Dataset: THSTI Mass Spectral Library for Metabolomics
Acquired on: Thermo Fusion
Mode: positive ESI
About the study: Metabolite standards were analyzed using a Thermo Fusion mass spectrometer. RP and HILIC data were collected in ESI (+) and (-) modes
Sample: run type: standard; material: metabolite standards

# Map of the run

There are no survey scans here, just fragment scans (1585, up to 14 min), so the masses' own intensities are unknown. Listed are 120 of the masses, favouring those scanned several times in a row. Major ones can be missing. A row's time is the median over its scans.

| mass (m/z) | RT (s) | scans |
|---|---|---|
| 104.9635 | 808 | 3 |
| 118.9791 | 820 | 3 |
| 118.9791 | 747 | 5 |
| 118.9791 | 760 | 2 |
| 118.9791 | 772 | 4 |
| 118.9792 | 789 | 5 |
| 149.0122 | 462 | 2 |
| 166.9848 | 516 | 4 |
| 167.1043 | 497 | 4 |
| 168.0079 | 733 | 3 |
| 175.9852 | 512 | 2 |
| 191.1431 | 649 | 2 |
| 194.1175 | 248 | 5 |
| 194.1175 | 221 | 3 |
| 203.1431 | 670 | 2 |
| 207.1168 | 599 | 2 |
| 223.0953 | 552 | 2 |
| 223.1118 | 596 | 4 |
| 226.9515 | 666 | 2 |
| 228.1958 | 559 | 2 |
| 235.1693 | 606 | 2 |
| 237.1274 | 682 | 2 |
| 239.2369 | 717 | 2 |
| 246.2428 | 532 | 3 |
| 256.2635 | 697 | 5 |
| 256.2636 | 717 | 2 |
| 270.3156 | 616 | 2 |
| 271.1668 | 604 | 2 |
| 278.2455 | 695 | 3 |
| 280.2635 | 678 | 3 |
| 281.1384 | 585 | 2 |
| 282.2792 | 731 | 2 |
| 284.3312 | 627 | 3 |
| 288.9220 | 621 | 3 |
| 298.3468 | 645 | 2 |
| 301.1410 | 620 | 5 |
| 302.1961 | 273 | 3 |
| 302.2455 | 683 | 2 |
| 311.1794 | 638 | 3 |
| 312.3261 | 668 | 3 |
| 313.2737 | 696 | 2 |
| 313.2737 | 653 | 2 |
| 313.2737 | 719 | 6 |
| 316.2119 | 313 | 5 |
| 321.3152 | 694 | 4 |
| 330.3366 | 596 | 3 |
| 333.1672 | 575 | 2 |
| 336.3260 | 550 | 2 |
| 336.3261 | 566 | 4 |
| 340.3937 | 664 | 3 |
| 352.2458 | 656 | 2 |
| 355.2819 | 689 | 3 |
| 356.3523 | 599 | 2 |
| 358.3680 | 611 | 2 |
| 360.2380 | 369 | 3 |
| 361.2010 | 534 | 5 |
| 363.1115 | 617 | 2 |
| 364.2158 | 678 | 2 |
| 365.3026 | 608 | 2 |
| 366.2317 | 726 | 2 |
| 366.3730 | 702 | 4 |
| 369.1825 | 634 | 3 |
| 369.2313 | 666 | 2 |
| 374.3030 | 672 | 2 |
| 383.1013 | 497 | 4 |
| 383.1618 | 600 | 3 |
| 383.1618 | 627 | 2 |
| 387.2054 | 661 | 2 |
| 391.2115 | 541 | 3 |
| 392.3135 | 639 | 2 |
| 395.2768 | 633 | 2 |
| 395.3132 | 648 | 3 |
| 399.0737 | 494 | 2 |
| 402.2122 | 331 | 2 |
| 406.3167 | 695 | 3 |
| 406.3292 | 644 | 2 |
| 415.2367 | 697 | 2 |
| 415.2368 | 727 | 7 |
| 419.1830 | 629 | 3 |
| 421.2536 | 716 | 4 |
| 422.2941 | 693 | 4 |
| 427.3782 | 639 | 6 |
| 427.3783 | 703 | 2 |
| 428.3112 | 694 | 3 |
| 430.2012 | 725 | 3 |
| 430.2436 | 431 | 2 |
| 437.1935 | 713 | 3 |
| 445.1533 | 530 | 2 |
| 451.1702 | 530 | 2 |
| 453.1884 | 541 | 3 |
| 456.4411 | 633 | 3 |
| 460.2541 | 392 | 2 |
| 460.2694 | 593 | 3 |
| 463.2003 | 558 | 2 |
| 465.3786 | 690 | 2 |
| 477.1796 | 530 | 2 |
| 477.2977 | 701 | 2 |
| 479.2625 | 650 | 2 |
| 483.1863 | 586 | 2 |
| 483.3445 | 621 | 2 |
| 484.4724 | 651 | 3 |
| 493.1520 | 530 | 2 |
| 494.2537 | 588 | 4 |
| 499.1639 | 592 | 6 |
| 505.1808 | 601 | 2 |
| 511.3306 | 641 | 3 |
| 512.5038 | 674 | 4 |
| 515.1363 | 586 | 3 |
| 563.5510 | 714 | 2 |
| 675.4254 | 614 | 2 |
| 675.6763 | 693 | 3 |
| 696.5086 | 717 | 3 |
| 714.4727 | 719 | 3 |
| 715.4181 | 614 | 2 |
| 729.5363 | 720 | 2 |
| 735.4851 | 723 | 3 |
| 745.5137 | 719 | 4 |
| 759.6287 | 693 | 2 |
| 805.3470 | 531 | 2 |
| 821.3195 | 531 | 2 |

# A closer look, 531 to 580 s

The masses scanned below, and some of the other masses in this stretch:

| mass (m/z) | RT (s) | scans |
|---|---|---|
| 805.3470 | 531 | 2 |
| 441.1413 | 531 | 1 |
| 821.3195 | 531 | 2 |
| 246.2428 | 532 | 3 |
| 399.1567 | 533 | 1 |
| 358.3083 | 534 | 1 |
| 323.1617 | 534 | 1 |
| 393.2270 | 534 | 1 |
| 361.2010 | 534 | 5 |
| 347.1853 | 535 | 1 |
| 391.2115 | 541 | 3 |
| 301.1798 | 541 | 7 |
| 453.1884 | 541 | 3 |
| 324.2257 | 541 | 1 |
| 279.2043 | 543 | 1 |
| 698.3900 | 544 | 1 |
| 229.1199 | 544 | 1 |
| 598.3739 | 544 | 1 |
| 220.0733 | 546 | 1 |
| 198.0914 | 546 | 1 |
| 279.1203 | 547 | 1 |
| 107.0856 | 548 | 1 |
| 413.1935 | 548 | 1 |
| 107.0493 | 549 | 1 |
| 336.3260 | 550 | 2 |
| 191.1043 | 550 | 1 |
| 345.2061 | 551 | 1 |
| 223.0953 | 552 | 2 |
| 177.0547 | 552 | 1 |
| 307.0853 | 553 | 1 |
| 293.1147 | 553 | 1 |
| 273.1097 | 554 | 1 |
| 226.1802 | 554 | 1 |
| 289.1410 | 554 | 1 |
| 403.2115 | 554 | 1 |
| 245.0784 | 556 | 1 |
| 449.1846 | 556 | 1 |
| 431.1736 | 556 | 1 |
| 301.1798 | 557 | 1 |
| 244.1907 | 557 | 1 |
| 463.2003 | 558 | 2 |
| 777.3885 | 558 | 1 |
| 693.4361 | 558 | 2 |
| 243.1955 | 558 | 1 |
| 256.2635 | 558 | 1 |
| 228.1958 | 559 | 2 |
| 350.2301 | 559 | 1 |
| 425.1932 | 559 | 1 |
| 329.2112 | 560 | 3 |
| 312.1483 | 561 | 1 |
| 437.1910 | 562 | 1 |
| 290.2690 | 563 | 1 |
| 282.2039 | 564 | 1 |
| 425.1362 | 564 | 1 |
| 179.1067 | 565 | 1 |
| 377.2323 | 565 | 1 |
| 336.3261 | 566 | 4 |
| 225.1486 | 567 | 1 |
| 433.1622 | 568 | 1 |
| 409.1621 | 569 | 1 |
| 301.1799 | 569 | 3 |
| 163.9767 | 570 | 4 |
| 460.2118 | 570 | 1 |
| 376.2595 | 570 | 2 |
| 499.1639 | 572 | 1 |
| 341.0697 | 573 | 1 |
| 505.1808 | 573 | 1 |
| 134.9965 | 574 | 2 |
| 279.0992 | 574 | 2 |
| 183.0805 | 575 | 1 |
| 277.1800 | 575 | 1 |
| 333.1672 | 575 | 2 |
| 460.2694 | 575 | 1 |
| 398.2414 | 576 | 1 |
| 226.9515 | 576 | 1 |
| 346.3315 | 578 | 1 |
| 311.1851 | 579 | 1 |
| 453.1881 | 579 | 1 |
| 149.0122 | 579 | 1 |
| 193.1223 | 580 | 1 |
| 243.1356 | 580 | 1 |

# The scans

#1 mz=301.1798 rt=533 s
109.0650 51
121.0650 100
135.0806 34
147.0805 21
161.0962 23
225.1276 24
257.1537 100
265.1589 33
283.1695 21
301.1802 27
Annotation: The ion is C19H25O3+. Confidence 1.00. Likely class: Steroids and steroid derivatives.
Peak formulas, by exact mass: m/z 301.1802 C19H25O3+ (precursor); m/z 283.1695 C19H23O2+ (loss of H2O); m/z 265.1589 C19H21O+ (loss of 2 H2O); m/z 257.1537 C17H21O2+ (loss of C2H4O); m/z 225.1276 C16H17O+ (loss of C3H8O2); m/z 161.0962 C11H13O+ (loss of C8H12O2); m/z 147.0805 C10H11O+ (loss of C9H14O2); m/z 135.0806 C9H11O+ (loss of C10H14O2); m/z 121.0650 C8H9O+ (loss of C11H16O2); m/z 109.0650 C7H9O+ (loss of C12H16O2)

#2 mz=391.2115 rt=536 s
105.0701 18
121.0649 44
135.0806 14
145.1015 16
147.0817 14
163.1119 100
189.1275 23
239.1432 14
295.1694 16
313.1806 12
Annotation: C22H31O6+; most likely C22H30O6 as [M+H]+. No structure assigned. Confidence 0.95. Likely class: Steroids and steroid derivatives.
Peak formulas, by exact mass: m/z 313.1806 C20H25O3+ (loss of C2H6O3); m/z 295.1694 C20H23O2+; m/z 239.1432 C17H19O+ (loss of C5H12O5); m/z 189.1275 C13H17O+; m/z 163.1119 C11H15O+; m/z 147.0817 C10H11O+; m/z 145.1015 C11H13+; m/z 135.0806 C9H11O+; m/z 121.0649 C8H9O+; m/z 105.0701 C8H9+

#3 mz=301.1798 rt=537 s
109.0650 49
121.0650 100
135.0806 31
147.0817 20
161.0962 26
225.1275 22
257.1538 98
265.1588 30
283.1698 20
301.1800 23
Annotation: The ion is C19H25O3+. Confidence 1.00. Likely class: Steroids and steroid derivatives.
Peak formulas, by exact mass: m/z 301.1800 C19H25O3+ (precursor); m/z 283.1698 C19H23O2+ (loss of H2O); m/z 265.1588 C19H21O+ (loss of 2 H2O); m/z 257.1538 C17H21O2+ (loss of C2H4O); m/z 225.1275 C16H17O+ (loss of C3H8O2); m/z 161.0962 C11H13O+ (loss of C8H12O2); m/z 147.0817 C10H11O+ (loss of C9H14O2); m/z 135.0806 C9H11O+ (loss of C10H14O2); m/z 121.0650 C8H9O+ (loss of C11H16O2); m/z 109.0650 C7H9O+ (loss of C12H16O2)

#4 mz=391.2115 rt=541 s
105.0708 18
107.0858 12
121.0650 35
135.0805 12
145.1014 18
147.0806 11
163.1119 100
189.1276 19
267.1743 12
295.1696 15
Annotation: C22H31O6+; most likely C22H30O6 as [M+H]+. No structure assigned. Confidence 0.95. Likely class: Steroids and steroid derivatives.
Peak formulas, by exact mass: m/z 295.1696 C20H23O2+; m/z 267.1743 C19H23O+ (loss of C3H8O5); m/z 189.1276 C13H17O+; m/z 163.1119 C11H15O+; m/z 147.0806 C10H11O+; m/z 145.1014 C11H13+; m/z 135.0805 C9H11O+; m/z 121.0650 C8H9O+; m/z 107.0858 C8H11+; m/z 105.0708 C8H9+

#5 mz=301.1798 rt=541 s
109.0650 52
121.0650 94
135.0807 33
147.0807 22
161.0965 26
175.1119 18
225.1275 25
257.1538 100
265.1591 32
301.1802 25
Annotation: C19H25O3+; most likely C19H24O3 as [M+H]+. No structure assigned. Confidence 0.94. Likely class: Steroids and steroid derivatives.
Peak formulas, by exact mass: m/z 301.1802 C19H25O3+ (precursor); m/z 265.1591 C19H21O+ (loss of 2 H2O); m/z 257.1538 C17H21O2+ (loss of C2H4O); m/z 225.1275 C16H17O+ (loss of C3H8O2); m/z 175.1119 C12H15O+ (loss of C7H10O2); m/z 161.0965 C11H13O+ (loss of C8H12O2); m/z 147.0807 C10H11O+ (loss of C9H14O2); m/z 135.0807 C9H11O+ (loss of C10H14O2); m/z 121.0650 C8H9O+ (loss of C11H16O2); m/z 109.0650 C7H9O+ (loss of C12H16O2)
Structure candidates for C19H24O3 [M+H]+, most likely first: adrenosterone, CC12CC(=O)C3C(CCC4=CC(=O)CCC43C)C1CCC2=O (21%); CC12CC(=O)CC1C1CCC3=CC(=O)CCC3(C)C1C(=O)C2 (10%); CC12C=CC3(O)C(CCC4=CC(=O)CCC43C)C1CCC2=O (6%); CC1C=C2CC(=O)CCC2C2C(=O)CC3(C)C(=O)CCC3C12 (5%); not listed (58%)

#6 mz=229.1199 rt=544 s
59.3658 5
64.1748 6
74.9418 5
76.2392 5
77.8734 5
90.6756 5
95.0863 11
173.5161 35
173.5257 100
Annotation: Tentative composition C13H18NaO2+. This ion alone may not settle the call. Much of the strong signal is not assigned to this ion.

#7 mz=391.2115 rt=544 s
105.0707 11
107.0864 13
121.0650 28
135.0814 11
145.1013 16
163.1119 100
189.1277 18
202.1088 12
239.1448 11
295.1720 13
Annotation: C22H31O6+; most likely C22H30O6 as [M+H]+. No structure assigned. Confidence 0.94.
Peak formulas, by exact mass: m/z 189.1277 C13H17O+; m/z 163.1119 C11H15O+; m/z 145.1013 C11H13+; m/z 135.0814 C9H11O+; m/z 121.0650 C8H9O+; m/z 107.0864 C8H11+; m/z 105.0707 C8H9+

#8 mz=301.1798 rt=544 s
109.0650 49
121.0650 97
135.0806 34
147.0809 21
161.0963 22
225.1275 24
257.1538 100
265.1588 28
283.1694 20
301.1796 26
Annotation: C19H25O3+; most likely C19H24O3 as [M+H]+. No structure assigned. Confidence 0.94. Likely class: Steroids and steroid derivatives.
Peak formulas, by exact mass: m/z 301.1796 C19H25O3+ (precursor); m/z 283.1694 C19H23O2+ (loss of H2O); m/z 265.1588 C19H21O+ (loss of 2 H2O); m/z 257.1538 C17H21O2+ (loss of C2H4O); m/z 225.1275 C16H17O+ (loss of C3H8O2); m/z 161.0963 C11H13O+ (loss of C8H12O2); m/z 147.0809 C10H11O+ (loss of C9H14O2); m/z 135.0806 C9H11O+ (loss of C10H14O2); m/z 121.0650 C8H9O+ (loss of C11H16O2); m/z 109.0650 C7H9O+ (loss of C12H16O2)
Structure candidates for C19H24O3 [M+H]+, most likely first: adrenosterone, CC12CC(=O)C3C(CCC4=CC(=O)CCC43C)C1CCC2=O (21%); CC12CC(=O)CC1C1CCC3=CC(=O)CCC3(C)C1C(=O)C2 (10%); CC12C=CC3(O)C(CCC4=CC(=O)CCC43C)C1CCC2=O (6%); CC1C=C2CC(=O)CCC2C2C(=O)CC3(C)C(=O)CCC3C12 (5%); not listed (58%)

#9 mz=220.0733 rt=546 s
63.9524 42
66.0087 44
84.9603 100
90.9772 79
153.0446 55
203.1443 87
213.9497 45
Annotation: The ion is C13H11NNaO+. This ion alone may not settle the call. Much of the strong signal is not assigned to this ion.

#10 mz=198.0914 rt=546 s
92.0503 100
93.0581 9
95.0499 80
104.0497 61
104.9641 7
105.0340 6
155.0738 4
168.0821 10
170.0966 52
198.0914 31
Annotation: [M+H]+ of C13H11NO; best candidate, uncertain: N,N-diphenylformamide, O=CN(c1ccccc1)c1ccccc1. Confidence 0.69.
Peak formulas, by exact mass: m/z 198.0914 C13H12NO+ (precursor); m/z 170.0966 C12H12N+ (loss of CO); m/z 168.0821 C12H10N+ (loss of CH2O); m/z 105.0340 C7H5O+ (loss of C6H7N); m/z 104.0497 C7H6N+ (loss of C6H6O); m/z 95.0499 C6H7O+ (loss of C7H5N); m/z 92.0503 C6H6N+ (loss of C7H6O)
Structure candidates for C13H11NO [M+H]+, most likely first: N,N-diphenylformamide, O=CN(c1ccccc1)c1ccccc1 (69%); not listed (31%)

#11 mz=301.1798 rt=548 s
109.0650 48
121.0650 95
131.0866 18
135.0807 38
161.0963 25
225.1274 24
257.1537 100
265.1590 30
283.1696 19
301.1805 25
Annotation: C19H25O3+; most likely C19H24O3 as [M+H]+. No structure assigned. Confidence 0.94. Likely class: Steroids and steroid derivatives.
Peak formulas, by exact mass: m/z 301.1805 C19H25O3+ (precursor); m/z 283.1696 C19H23O2+ (loss of H2O); m/z 265.1590 C19H21O+ (loss of 2 H2O); m/z 257.1537 C17H21O2+ (loss of C2H4O); m/z 225.1274 C16H17O+ (loss of C3H8O2); m/z 161.0963 C11H13O+ (loss of C8H12O2); m/z 135.0807 C9H11O+ (loss of C10H14O2); m/z 131.0866 C10H11+ (loss of C9H14O3); m/z 121.0650 C8H9O+ (loss of C11H16O2); m/z 109.0650 C7H9O+ (loss of C12H16O2)
Structure candidates for C19H24O3 [M+H]+, most likely first: adrenosterone, CC12CC(=O)C3C(CCC4=CC(=O)CCC43C)C1CCC2=O (21%); CC12CC(=O)CC1C1CCC3=CC(=O)CCC3(C)C1C(=O)C2 (10%); CC12C=CC3(O)C(CCC4=CC(=O)CCC43C)C1CCC2=O (6%); CC1C=C2CC(=O)CCC2C2C(=O)CC3(C)C(=O)CCC3C12 (5%); not listed (58%)

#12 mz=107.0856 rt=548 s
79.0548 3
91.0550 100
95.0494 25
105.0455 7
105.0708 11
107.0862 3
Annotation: The ion is C8H11+. Confidence 1.00.
Peak formulas, by exact mass: m/z 107.0862 C8H11+ (precursor); m/z 91.0550 C7H7+ (loss of CH4)
Structure candidates for C8H12O [M+H-H2O]+, most likely first: 2,5-dimethylcyclohexa-2,4-dien-1-ol, CC1=CC=C(C)C(O)C1 (7%); 1,5-dimethylcyclohexa-2,4-dien-1-ol, CC1=CC=CC(C)(O)C1 (6%); 1,4-dimethylcyclohexa-2,4-dien-1-ol, CC1=CCC(C)(O)C=C1 (5%); not listed (82%)

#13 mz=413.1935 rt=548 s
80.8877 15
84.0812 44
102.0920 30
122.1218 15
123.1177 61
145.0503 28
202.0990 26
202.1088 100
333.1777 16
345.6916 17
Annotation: Small ions: 145.0503 C6H9O4+, 102.0920 C5H12NO+, 84.0812 C5H10N+. Commonly read as 84.0812 (lysine or pipecolate immonium), though other structures fit.

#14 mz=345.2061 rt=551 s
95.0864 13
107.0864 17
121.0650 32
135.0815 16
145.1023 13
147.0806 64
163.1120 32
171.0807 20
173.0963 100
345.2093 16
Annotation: C21H29O4+; most likely C21H28O4 as [M+H]+. No structure assigned. Confidence 0.84. Likely class: Steroids and steroid derivatives.
Peak formulas, by exact mass: m/z 345.2093 C21H29O4+ (precursor); m/z 173.0963 C12H13O+ (loss of C9H16O3); m/z 171.0807 C12H11O+ (loss of C9H18O3); m/z 163.1120 C11H15O+ (loss of C10H14O3); m/z 147.0806 C10H11O+ (loss of C11H18O3); m/z 145.1023 C11H13+; m/z 135.0815 C9H11O+; m/z 121.0650 C8H9O+; m/z 107.0864 C8H11+; m/z 95.0864 C7H11+
Structure candidates for C21H28O4 [M+H]+, most likely first: CC12C=CC(=O)C=C1CCC1C2C(O)CC2(C)C(C(=O)CO)CCC12 (25%); Deprodone, CC(=O)C1(O)CCC2C3CCC4=CC(=O)C=CC4(C)C3C(O)CC21C (18%); CC1CC2C3CCC4=CC(=O)C=CC4(C)C3C(O)CC2(C)C1C(=O)O (3%); CC12C=CC(=O)C=C1CCC1C2C(O)CC2(C)C1CCC2(C)C(=O)O (3%); not listed (51%)

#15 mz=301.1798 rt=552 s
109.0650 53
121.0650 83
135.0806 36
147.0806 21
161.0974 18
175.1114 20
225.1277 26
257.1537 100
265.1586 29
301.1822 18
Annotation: C19H25O3+; most likely C19H24O3 as [M+H]+. No structure assigned. Confidence 0.94. Likely class: Steroids and steroid derivatives.
Peak formulas, by exact mass: m/z 301.1822 C19H25O3+ (precursor); m/z 265.1586 C19H21O+ (loss of 2 H2O); m/z 257.1537 C17H21O2+ (loss of C2H4O); m/z 225.1277 C16H17O+ (loss of C3H8O2); m/z 175.1114 C12H15O+ (loss of C7H10O2); m/z 161.0974 C11H13O+ (loss of C8H12O2); m/z 147.0806 C10H11O+ (loss of C9H14O2); m/z 135.0806 C9H11O+ (loss of C10H14O2); m/z 121.0650 C8H9O+ (loss of C11H16O2); m/z 109.0650 C7H9O+ (loss of C12H16O2)
Structure candidates for C19H24O3 [M+H]+, most likely first: adrenosterone, CC12CC(=O)C3C(CCC4=CC(=O)CCC43C)C1CCC2=O (21%); CC12CC(=O)CC1C1CCC3=CC(=O)CCC3(C)C1C(=O)C2 (10%); CC12C=CC3(O)C(CCC4=CC(=O)CCC43C)C1CCC2=O (6%); CC1C=C2CC(=O)CCC2C2C(=O)CC3(C)C(=O)CCC3C12 (5%); not listed (58%)

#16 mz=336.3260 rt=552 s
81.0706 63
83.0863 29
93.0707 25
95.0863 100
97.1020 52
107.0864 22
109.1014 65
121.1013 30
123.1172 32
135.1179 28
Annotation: The ion is C22H42NO+. Confidence 0.92.
Peak formulas, by exact mass: m/z 135.1179 C10H15+; m/z 123.1172 C9H15+; m/z 121.1013 C9H13+; m/z 109.1014 C8H13+; m/z 107.0864 C8H11+; m/z 97.1020 C7H13+; m/z 95.0863 C7H11+; m/z 93.0707 C7H9+; m/z 83.0863 C6H11+; m/z 81.0706 C6H9+

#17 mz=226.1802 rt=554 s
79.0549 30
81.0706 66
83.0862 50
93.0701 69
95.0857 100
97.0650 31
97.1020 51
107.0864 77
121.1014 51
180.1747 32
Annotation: The ion is C13H24NO2+. Confidence 1.00.
Peak formulas, by exact mass: m/z 180.1747 C12H22N+ (loss of CH2O2); m/z 121.1014 C9H13+ (loss of C4H11NO2); m/z 107.0864 C8H11+ (loss of C5H13NO2); m/z 97.1020 C7H13+ (loss of C6H11NO2); m/z 97.0650 C6H9O+ (loss of C7H15NO); m/z 95.0857 C7H11+ (loss of C6H13NO2); m/z 93.0701 C7H9+ (loss of C6H15NO2); m/z 83.0862 C6H11+ (loss of C7H13NO2); m/z 81.0706 C6H9+ (loss of C7H15NO2); m/z 79.0549 C6H7+ (loss of C7H17NO2)

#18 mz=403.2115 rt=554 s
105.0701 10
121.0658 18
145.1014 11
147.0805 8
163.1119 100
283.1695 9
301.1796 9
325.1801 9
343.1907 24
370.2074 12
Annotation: [M+H]+ of C23H30O6; best candidate, uncertain: Cortisone acetate, CC(=O)OCC(=O)C1(O)CCC2C3CCC4=CC(=O)CCC4(C)C3C(=O)CC21C. Confidence 0.56. Likely class: Steroids and steroid derivatives.
Peak formulas, by exact mass: m/z 343.1907 C21H27O4+ (loss of C2H4O2); m/z 325.1801 C21H25O3+ (loss of C2H6O3); m/z 301.1796 C19H25O3+ (loss of C4H6O3); m/z 283.1695 C19H23O2+ (loss of C4H8O4); m/z 163.1119 C11H15O+; m/z 147.0805 C10H11O+; m/z 145.1014 C11H13+; m/z 121.0658 C8H9O+; m/z 105.0701 C8H9+
Structure candidates for C23H30O6 [M+H]+, most likely first: Cortisone acetate, CC(=O)OCC(=O)C1(O)CCC2C3CCC4=CC(=O)CCC4(C)C3C(=O)CC21C (56%); CC(=O)OCC(=O)C1(O)C(O)CC2C3CCC4=CC(=O)CCC4(C)C3=CCC21C (5%); CC(=O)OCC(=O)C1(O)CCC2C3CC(=O)C4=CC(=O)CCC4(C)C3CCC21C (4%); CC(=O)OCC(=O)C1CCC2C3C(O)CC4=CC(=O)CCC4(C)C3C(=O)CC12C (in silico) (3%); not listed (32%)

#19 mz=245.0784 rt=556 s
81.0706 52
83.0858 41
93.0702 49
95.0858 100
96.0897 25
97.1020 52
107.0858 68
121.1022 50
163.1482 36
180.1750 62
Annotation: C12H14NaO4+; most likely C12H14O4 as [M+Na]+. No structure assigned. This ion alone may not settle the call. Confidence 0.91.
Peak formulas, by exact mass: m/z 121.1022 C9H13+ (loss of C3HNaO4); m/z 107.0858 C8H11+ (loss of C4H3NaO4); m/z 95.0858 C7H11+ (loss of C5H3NaO4); m/z 93.0702 C7H9+ (loss of C5H5NaO4); m/z 83.0858 C6H11+ (loss of C6H3NaO4); m/z 81.0706 C6H9+ (loss of C6H5NaO4)

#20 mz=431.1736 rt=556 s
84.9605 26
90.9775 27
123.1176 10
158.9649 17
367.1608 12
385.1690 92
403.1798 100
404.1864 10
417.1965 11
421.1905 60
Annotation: Losses from the precursor: CO to 403.1798, CH2O2 to 385.1690. Small ions: 123.1176 C9H15+.

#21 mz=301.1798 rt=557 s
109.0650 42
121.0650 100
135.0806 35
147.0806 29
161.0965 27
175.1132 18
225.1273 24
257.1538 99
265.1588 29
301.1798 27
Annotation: C19H25O3+; most likely C19H24O3 as [M+H]+. No structure assigned. Confidence 0.94.
Peak formulas, by exact mass: m/z 301.1798 C19H25O3+ (precursor); m/z 265.1588 C19H21O+ (loss of 2 H2O); m/z 257.1538 C17H21O2+ (loss of C2H4O); m/z 225.1273 C16H17O+ (loss of C3H8O2); m/z 161.0965 C11H13O+ (loss of C8H12O2); m/z 147.0806 C10H11O+ (loss of C9H14O2); m/z 135.0806 C9H11O+ (loss of C10H14O2); m/z 121.0650 C8H9O+ (loss of C11H16O2); m/z 109.0650 C7H9O+ (loss of C12H16O2)
Structure candidates for C19H24O3 [M+H]+, most likely first: adrenosterone, CC12CC(=O)C3C(CCC4=CC(=O)CCC43C)C1CCC2=O (21%); CC12CC(=O)CC1C1CCC3=CC(=O)CCC3(C)C1C(=O)C2 (10%); CC12C=CC3(O)C(CCC4=CC(=O)CCC43C)C1CCC2=O (6%); CC1C=C2CC(=O)CCC2C2C(=O)CC3(C)C(=O)CCC3C12 (5%); not listed (58%)

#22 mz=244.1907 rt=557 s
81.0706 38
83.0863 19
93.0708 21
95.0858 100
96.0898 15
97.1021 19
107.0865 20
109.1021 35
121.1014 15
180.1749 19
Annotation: C13H26NO3+; most likely C13H25NO3 as [M+H]+. No structure assigned. Confidence 0.99. Likely class: Fatty Acyls.
Peak formulas, by exact mass: m/z 180.1749 C12H22N+ (loss of CH2O2 + H2O); m/z 121.1014 C9H13+; m/z 109.1021 C8H13+ (loss of C5H13NO3); m/z 107.0865 C8H11+; m/z 97.1021 C7H13+ (loss of C6H13NO3); m/z 95.0858 C7H11+ (loss of C6H15NO3); m/z 93.0708 C7H9+; m/z 83.0863 C6H11+ (loss of C7H15NO3); m/z 81.0706 C6H9+ (loss of C7H17NO3)
Structure candidates for C13H25NO3 [M+H]+, most likely first: 13-amino-13-oxotridecanoic acid, NC(=O)CCCCCCCCCCCC(=O)O (in silico) (13%); not listed (87%)

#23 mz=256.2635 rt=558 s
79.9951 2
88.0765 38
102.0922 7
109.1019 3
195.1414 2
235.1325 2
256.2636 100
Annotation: C16H34NO+; most likely C16H33NO as [M+H]+. No structure assigned. Confidence 0.93.
Peak formulas, by exact mass: m/z 256.2636 C16H34NO+ (precursor); m/z 109.1019 C8H13+; m/z 102.0922 C5H12NO+ (loss of C11H22); m/z 88.0765 C4H10NO+ (loss of C12H24)
Structure candidates for C16H33NO [M+H]+, most likely first: 4-Dodecylmorpholine, CCCCCCCCCCCCN1CCOCC1 (20%); Palmitamide, CCCCCCCCCCCCCCCC(N)=O (7%); not listed (73%)

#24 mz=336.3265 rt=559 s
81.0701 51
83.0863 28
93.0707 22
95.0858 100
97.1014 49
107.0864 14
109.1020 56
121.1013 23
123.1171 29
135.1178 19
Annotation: The ion is C22H42NO+. Confidence 0.92.
Peak formulas, by exact mass: m/z 135.1178 C10H15+; m/z 123.1171 C9H15+; m/z 121.1013 C9H13+; m/z 109.1020 C8H13+; m/z 107.0864 C8H11+; m/z 97.1014 C7H13+; m/z 95.0858 C7H11+; m/z 93.0707 C7H9+; m/z 83.0863 C6H11+; m/z 81.0701 C6H9+

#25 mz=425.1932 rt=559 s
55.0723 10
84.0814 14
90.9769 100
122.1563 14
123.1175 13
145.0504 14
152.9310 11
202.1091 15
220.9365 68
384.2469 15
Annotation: Elutes with scan 18, and together they fit one molecule, C23H30O6, as [M+H]+ there and [M+Na]+ here. Without that clue: Small ions: 145.0504 C6H9O4+, 123.1175 C9H15+, 84.0814 C5H10N+.

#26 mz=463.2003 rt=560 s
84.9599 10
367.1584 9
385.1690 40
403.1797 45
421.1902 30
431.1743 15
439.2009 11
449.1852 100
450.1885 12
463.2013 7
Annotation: Losses from the precursor: CH4O to 431.1743, C2H2O to 421.1902, C2H4O2 to 403.1797. Ranked ion formulas (unconfirmed): C21H35O9S+, score 0.15.

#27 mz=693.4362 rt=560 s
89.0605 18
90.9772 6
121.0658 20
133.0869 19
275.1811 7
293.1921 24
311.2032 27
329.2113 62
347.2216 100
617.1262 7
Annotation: The ion is C42H61O8+. Confidence 1.00.
Peak formulas, by exact mass: m/z 347.2216 C21H31O4+; m/z 329.2113 C21H29O3+; m/z 275.1811 C21H23+; m/z 121.0658 C8H9O+

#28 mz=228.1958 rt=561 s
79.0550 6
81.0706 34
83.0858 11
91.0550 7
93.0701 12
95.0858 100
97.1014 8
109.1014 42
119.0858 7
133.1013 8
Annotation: The ion is C13H26NO2+. Confidence 1.00.
Peak formulas, by exact mass: m/z 133.1013 C10H13+; m/z 119.0858 C9H11+; m/z 109.1014 C8H13+ (loss of C5H13NO2); m/z 97.1014 C7H13+ (loss of C6H13NO2); m/z 95.0858 C7H11+ (loss of C6H15NO2); m/z 93.0701 C7H9+; m/z 91.0550 C7H7+; m/z 83.0858 C6H11+ (loss of C7H15NO2); m/z 81.0706 C6H9+ (loss of C7H17NO2); m/z 79.0550 C6H7+

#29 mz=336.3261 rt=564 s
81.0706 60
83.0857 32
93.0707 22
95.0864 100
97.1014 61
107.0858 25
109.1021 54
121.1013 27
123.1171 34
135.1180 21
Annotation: The ion is C22H42NO+. Confidence 0.92.
Peak formulas, by exact mass: m/z 135.1180 C10H15+; m/z 123.1171 C9H15+; m/z 121.1013 C9H13+; m/z 109.1021 C8H13+; m/z 107.0858 C8H11+; m/z 97.1014 C7H13+; m/z 95.0864 C7H11+; m/z 93.0707 C7H9+; m/z 83.0857 C6H11+; m/z 81.0706 C6H9+

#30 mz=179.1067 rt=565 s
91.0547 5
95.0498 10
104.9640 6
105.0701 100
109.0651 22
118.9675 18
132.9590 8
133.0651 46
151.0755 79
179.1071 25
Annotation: The ion is C11H15O2+. Confidence 1.00.
Peak formulas, by exact mass: m/z 179.1071 C11H15O2+ (precursor); m/z 151.0755 C9H11O2+ (loss of C2H4); m/z 133.0651 C9H9O+ (loss of C2H6O); m/z 109.0651 C7H9O+ (loss of C4H6O); m/z 105.0701 C8H9+ (loss of C3H6O2); m/z 95.0498 C6H7O+ (loss of C5H8O); m/z 91.0547 C7H7+ (loss of C4H8O2)

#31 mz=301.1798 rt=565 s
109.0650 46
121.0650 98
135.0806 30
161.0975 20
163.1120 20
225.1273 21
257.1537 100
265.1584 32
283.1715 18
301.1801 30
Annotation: The ion is C19H25O3+. Confidence 1.00. Likely class: Steroids and steroid derivatives.
Peak formulas, by exact mass: m/z 301.1801 C19H25O3+ (precursor); m/z 265.1584 C19H21O+ (loss of 2 H2O); m/z 257.1537 C17H21O2+ (loss of C2H4O); m/z 225.1273 C16H17O+ (loss of C3H8O2); m/z 163.1120 C11H15O+ (loss of C8H10O2); m/z 135.0806 C9H11O+ (loss of C10H14O2); m/z 121.0650 C8H9O+ (loss of C11H16O2); m/z 109.0650 C7H9O+ (loss of C12H16O2)

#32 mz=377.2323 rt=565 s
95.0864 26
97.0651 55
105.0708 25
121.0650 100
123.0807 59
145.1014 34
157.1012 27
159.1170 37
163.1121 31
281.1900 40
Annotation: C22H33O5+; most likely C22H32O5 as [M+H]+. No structure assigned. Confidence 0.99. Likely class: Steroids and steroid derivatives.
Peak formulas, by exact mass: m/z 281.1900 C20H25O+; m/z 163.1121 C11H15O+; m/z 159.1170 C12H15+; m/z 157.1012 C12H13+; m/z 145.1014 C11H13+; m/z 123.0807 C8H11O+; m/z 121.0650 C8H9O+; m/z 105.0708 C8H9+; m/z 97.0651 C6H9O+; m/z 95.0864 C7H11+
Structure candidates for C22H32O5 [M+H]+, most likely first: CC1CC2C3CCC4=CC(=O)CCC4(C)C3C(O)CC2(C)C1C(O)C(=O)O (7%); 16-Methylhydrocortisone, CC1CC2C3CCC4=CC(=O)CCC4(C)C3C(O)CC2(C)C1(O)C(=O)CO (5%); CC12CCC(=O)C=C1CCC1C2C(O)CC2(C)C(O)(C(=O)CO)CCC12C (3%); COCC(=O)C1(O)CCC2C3CCC4=CC(=O)CCC4(C)C3C(O)CC21C (3%); CCOC1(C(=O)O)CCC2C3CCC4=CC(=O)CCC4(C)C3C(O)CC21C (3%); not listed (79%)

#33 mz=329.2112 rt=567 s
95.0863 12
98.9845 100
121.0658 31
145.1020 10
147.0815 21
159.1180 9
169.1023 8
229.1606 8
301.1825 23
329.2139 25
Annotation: C21H29O3+; most likely C21H28O3 as [M+H]+. No structure assigned.

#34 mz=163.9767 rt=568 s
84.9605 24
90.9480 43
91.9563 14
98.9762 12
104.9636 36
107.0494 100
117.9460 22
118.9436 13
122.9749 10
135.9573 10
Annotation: Reads as inorganic or metal-containing ion. Confidence 0.80.

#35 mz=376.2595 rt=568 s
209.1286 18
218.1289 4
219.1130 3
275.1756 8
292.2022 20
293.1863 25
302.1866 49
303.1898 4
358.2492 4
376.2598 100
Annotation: The ion is C21H34N3O3+. Confidence 0.94. Likely class: Benzene and substituted derivatives.
Peak formulas, by exact mass: m/z 376.2598 C21H34N3O3+ (precursor); m/z 358.2492 C21H32N3O2+ (loss of H2O); m/z 302.1866 C17H24N3O2+ (loss of C4H10O); m/z 293.1863 C16H25N2O3+ (loss of C5H9N); m/z 292.2022 C16H26N3O2+ (loss of C5H8O); m/z 275.1756 C16H23N2O2+ (loss of C5H11NO); m/z 219.1130 C12H15N2O2+ (loss of C9H19NO); m/z 218.1289 C12H16N3O+ (loss of C9H18O2); m/z 209.1286 C11H17N2O2+ (loss of C10H17NO)

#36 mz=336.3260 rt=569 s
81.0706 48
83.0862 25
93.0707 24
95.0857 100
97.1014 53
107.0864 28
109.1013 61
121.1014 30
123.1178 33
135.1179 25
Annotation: The ion is C22H42NO+. Confidence 0.92.
Peak formulas, by exact mass: m/z 135.1179 C10H15+; m/z 123.1178 C9H15+; m/z 121.1014 C9H13+; m/z 109.1013 C8H13+; m/z 107.0864 C8H11+; m/z 97.1014 C7H13+; m/z 95.0857 C7H11+; m/z 93.0707 C7H9+; m/z 83.0862 C6H11+; m/z 81.0706 C6H9+

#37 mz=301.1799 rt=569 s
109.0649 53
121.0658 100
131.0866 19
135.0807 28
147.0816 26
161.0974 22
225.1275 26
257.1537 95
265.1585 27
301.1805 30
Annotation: The ion is C19H25O3+. Confidence 1.00. Likely class: Steroids and steroid derivatives.
Peak formulas, by exact mass: m/z 301.1805 C19H25O3+ (precursor); m/z 265.1585 C19H21O+ (loss of 2 H2O); m/z 257.1537 C17H21O2+ (loss of C2H4O); m/z 225.1275 C16H17O+ (loss of C3H8O2); m/z 161.0974 C11H13O+ (loss of C8H12O2); m/z 147.0816 C10H11O+ (loss of C9H14O2); m/z 135.0807 C9H11O+ (loss of C10H14O2); m/z 131.0866 C10H11+ (loss of C9H14O3); m/z 121.0658 C8H9O+ (loss of C11H16O2); m/z 109.0649 C7H9O+ (loss of C12H16O2)

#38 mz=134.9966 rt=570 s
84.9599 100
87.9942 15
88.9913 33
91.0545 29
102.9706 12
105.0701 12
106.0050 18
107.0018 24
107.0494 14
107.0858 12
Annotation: Probably not a sample metabolite as such: calcium adduct ion, CaC2H7O4+. Confidence 0.92.

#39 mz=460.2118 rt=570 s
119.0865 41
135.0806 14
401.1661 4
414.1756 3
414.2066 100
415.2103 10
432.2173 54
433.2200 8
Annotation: Losses from the precursor: CO to 432.2173, CH2O2 to 414.2066. Small ions: 135.0806 C9H11O+.

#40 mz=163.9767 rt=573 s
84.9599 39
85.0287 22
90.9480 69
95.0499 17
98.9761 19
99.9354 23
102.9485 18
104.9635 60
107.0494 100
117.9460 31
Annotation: Reads as inorganic or metal-containing ion. Confidence 0.80.

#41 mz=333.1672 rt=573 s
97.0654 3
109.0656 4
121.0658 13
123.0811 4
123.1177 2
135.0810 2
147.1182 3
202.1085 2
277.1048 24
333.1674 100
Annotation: Tentative composition C17H26NaO5+. Confidence 0.70.
Peak formulas, by exact mass: m/z 333.1674 C17H26NaO5+ (precursor); m/z 277.1048 C13H18NaO5+ (loss of C4H8); m/z 135.0810 C9H11O+ (loss of C8H15NaO4); m/z 123.1177 C9H15+; m/z 123.0811 C8H11O+; m/z 121.0658 C8H9O+; m/z 109.0656 C7H9O+; m/z 97.0654 C6H9O+

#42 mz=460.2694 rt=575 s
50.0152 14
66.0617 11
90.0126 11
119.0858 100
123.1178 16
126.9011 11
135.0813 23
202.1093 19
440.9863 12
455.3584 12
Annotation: Tentative composition C26H38NO6+. A better scan would help confirm this. Confidence 0.71.
Peak formulas, by exact mass: m/z 135.0813 C9H11O+; m/z 123.1178 C9H15+; m/z 119.0858 C9H11+; m/z 50.0152 C4H2+•

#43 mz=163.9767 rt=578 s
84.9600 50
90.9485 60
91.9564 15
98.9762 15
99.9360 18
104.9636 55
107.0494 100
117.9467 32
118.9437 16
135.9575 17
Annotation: Reads as inorganic or metal-containing ion. Confidence 0.80.

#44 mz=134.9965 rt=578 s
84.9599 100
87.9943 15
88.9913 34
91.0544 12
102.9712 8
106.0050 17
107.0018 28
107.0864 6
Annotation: Probably not a sample metabolite as such: calcium adduct ion, CaC2H7O4+. Confidence 0.92.

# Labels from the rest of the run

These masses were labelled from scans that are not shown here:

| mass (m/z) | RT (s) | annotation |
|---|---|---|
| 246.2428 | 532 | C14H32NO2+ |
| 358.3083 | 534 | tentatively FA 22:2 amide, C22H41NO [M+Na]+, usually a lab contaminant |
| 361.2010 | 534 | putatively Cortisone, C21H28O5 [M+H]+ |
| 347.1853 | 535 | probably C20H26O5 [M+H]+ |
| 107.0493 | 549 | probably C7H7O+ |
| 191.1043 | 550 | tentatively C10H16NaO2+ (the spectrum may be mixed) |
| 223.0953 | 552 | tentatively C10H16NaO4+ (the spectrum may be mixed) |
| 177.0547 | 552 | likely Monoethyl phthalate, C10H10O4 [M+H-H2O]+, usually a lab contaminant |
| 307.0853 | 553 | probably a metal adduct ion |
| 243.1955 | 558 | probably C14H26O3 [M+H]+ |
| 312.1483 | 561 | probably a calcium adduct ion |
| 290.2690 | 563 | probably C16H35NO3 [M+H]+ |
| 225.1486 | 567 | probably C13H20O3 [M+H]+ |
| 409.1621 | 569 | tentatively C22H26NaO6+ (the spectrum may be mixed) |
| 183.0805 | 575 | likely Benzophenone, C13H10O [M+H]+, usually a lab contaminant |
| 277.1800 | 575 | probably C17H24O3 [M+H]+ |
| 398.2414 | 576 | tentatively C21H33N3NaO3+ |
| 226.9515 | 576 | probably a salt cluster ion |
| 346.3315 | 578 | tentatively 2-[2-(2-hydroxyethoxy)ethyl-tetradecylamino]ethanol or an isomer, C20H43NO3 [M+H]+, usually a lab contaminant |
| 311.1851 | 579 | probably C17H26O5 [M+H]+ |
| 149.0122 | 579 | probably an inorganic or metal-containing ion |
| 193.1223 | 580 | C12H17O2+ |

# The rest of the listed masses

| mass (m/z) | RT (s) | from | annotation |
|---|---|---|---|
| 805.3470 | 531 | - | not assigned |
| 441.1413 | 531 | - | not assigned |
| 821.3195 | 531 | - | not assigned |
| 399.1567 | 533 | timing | probably [M+K]+ of the molecule that gives 361.2010 (putatively Cortisone) |
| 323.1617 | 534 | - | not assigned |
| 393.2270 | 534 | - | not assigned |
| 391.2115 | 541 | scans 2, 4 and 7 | probably C22H30O6 [M+H]+ |
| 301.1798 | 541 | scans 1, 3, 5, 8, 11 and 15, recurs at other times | probably C19H24O3 [M+H]+ (perhaps background, or a peak's tail) |
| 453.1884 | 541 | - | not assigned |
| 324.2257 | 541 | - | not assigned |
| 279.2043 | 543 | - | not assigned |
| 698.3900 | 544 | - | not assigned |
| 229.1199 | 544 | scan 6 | tentatively C13H18NaO2+ (the spectrum may be mixed) |
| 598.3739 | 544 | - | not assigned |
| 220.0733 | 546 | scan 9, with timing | probably [M+Na]+ of the molecule that gives 198.0914 (tentatively N,N-diphenylformamide) |
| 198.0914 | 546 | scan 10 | tentatively N,N-diphenylformamide, C13H11NO [M+H]+ |
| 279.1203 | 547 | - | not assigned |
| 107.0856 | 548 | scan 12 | C8H11+ |
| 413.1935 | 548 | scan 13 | not assigned |
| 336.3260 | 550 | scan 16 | C22H42NO+ |
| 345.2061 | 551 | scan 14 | probably C21H28O4 [M+H]+ |
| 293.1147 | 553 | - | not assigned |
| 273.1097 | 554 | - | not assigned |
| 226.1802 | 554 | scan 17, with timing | probably [M+H-H2O]+ of the molecule that gives 244.1907 (C13H25NO3) |
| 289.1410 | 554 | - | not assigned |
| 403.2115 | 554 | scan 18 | tentatively Cortisone acetate, C23H30O6 [M+H]+ |
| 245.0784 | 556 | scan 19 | probably C12H14O4 [M+Na]+ |
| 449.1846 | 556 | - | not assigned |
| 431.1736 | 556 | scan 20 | not assigned |
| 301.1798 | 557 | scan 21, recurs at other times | probably C19H24O3 [M+H]+ (perhaps background, or a peak's tail) |
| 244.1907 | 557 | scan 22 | probably C13H25NO3 [M+H]+ |
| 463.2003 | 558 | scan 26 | not assigned |
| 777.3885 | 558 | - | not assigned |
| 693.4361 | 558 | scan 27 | C42H61O8+ |
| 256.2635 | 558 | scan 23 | probably C16H33NO [M+H]+ |
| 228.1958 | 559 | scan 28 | C13H26NO2+ |
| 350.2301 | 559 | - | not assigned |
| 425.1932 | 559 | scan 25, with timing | probably [M+Na]+ of the molecule that gives 403.2115 (tentatively Cortisone acetate) |
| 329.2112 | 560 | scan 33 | probably C21H28O3 [M+H]+ |
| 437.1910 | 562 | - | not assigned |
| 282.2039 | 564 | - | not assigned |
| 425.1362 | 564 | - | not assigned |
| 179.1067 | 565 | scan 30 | C11H15O2+ |
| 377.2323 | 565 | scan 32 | probably C22H32O5 [M+H]+ |
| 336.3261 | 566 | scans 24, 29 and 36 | C22H42NO+ |
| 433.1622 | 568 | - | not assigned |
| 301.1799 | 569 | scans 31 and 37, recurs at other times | C19H25O3+ (perhaps background, or a peak's tail) |
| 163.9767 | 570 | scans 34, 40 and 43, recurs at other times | probably an inorganic or metal-containing ion (perhaps background, or a peak's tail) |
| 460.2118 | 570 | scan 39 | not assigned |
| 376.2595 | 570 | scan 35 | C21H34N3O3+ |
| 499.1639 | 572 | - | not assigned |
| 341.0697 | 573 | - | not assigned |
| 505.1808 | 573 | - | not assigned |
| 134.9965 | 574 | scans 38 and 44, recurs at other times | probably a calcium adduct ion (perhaps background, or a peak's tail) |
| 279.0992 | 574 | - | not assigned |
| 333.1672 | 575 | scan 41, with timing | probably [M+Na]+ of the molecule that gives 311.1851 (C17H26O5) |
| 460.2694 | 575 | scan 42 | tentatively C26H38NO6+ |
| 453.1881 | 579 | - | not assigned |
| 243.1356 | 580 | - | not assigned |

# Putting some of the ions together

- At 534 s, 2 masses probably come from one molecule, putatively Cortisone (C21H28O5): 361.2010 [M+H]+ and 399.1567 [M+K]+.
- At 546 s, 2 masses probably come from one molecule, tentatively N,N-diphenylformamide (C13H11NO): 198.0914 [M+H]+ and 220.0733 [M+Na]+.
- At 554 s, 2 masses probably come from one molecule, tentatively Cortisone acetate (C23H30O6): 403.2115 [M+H]+ and 425.1932 [M+Na]+.
- At 557 s, 2 masses probably come from one molecule, C13H25NO3: 244.1907 [M+H]+ and 226.1802 [M+H-H2O]+.
- At 579 s, 2 masses probably come from one molecule, C17H26O5: 311.1851 [M+H]+ and 333.1672 [M+Na]+.